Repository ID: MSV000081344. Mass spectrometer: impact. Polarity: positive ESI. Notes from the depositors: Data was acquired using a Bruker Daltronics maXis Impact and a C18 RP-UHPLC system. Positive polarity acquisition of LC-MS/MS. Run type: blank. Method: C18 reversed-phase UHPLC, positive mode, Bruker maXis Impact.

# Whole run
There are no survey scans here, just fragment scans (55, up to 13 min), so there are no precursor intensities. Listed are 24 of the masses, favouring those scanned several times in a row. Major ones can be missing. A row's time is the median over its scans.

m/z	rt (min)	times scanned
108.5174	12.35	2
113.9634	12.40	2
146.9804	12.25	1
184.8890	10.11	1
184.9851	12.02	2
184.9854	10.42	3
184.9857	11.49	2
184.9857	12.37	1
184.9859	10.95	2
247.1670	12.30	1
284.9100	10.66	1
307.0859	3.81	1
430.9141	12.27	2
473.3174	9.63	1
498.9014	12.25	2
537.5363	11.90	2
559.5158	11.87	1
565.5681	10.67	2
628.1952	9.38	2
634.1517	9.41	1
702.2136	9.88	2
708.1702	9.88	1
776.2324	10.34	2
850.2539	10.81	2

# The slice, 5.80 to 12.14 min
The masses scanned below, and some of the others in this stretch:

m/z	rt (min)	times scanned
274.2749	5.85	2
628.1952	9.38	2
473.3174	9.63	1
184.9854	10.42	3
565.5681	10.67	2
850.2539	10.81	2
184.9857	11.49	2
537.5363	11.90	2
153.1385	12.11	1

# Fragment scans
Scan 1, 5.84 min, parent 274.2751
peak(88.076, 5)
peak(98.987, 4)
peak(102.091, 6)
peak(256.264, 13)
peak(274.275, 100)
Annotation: Likely formula C16H35NO2 ([M+H]+, ion C16H36NO2+). Estimated probability 0.98.
Structure candidates for C16H35NO2 [M+H]+, most likely first: Lauryldiethanolamine, CCCCCCCCCCCCN(CCO)CCO 0.47; something else 0.53
Peaks: 274.275 = C16H36NO2+ (precursor); 256.264 = C16H34NO+ loss of H2O; 102.091 = C5H12NO+; 88.076 = C4H10NO+

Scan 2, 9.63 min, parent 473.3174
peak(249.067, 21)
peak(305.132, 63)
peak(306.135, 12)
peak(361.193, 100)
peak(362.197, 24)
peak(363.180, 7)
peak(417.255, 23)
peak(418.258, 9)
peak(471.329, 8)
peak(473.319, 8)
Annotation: Likely formula C29H45O3P ([M+H]+, ion C29H46O3P+). Estimated probability 0.94. Class: Benzene and substituted derivatives.
Structure candidates for C29H45O3P [M+H]+, most likely first: CC(C)(C)c1ccc(OP(C)(=O)Oc2ccc(C(C)(C)C)cc2C(C)(C)C)c(C(C)(C)C)c1 0.25; bis(2,4-ditert-butylphenyl) methyl phosphite, COP(Oc1ccc(C(C)(C)C)cc1C(C)(C)C)Oc1ccc(C(C)(C)C)cc1C(C)(C)C 0.14; Cc1cc(C(C)(C)C)c(OP(O)Oc2ccc(C(C)(C)C)cc2C(C)(C)C)c(C(C)(C)C)c1 0.11; something else 0.50
Peaks: 473.319 = C29H46O3P+ (precursor); 417.255 = C25H38O3P+ loss of C4H8; 361.193 = C21H30O3P+; 305.132 = C17H22O3P+

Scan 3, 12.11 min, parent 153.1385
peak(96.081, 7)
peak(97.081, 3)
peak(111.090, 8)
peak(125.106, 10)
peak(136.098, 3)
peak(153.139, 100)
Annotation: The ion is C9H17N2+. Estimated probability 1.00.
Peaks: 153.139 = C9H17N2+ (precursor); 125.106 = C7H13N2+ loss of C2H4; 96.081 = C6H10N+ loss of C3H7N

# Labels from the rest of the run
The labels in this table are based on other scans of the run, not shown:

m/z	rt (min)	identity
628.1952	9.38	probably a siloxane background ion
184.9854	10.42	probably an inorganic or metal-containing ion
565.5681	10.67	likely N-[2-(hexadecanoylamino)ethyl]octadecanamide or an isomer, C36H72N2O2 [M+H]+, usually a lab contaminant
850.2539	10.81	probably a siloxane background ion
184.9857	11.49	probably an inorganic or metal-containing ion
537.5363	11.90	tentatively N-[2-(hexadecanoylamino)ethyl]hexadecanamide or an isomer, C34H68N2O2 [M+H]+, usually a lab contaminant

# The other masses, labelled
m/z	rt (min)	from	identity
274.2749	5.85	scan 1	probably C16H35NO2 [M+H]+
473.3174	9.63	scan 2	probably C29H45O3P [M+H]+
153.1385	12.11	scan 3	C9H17N2+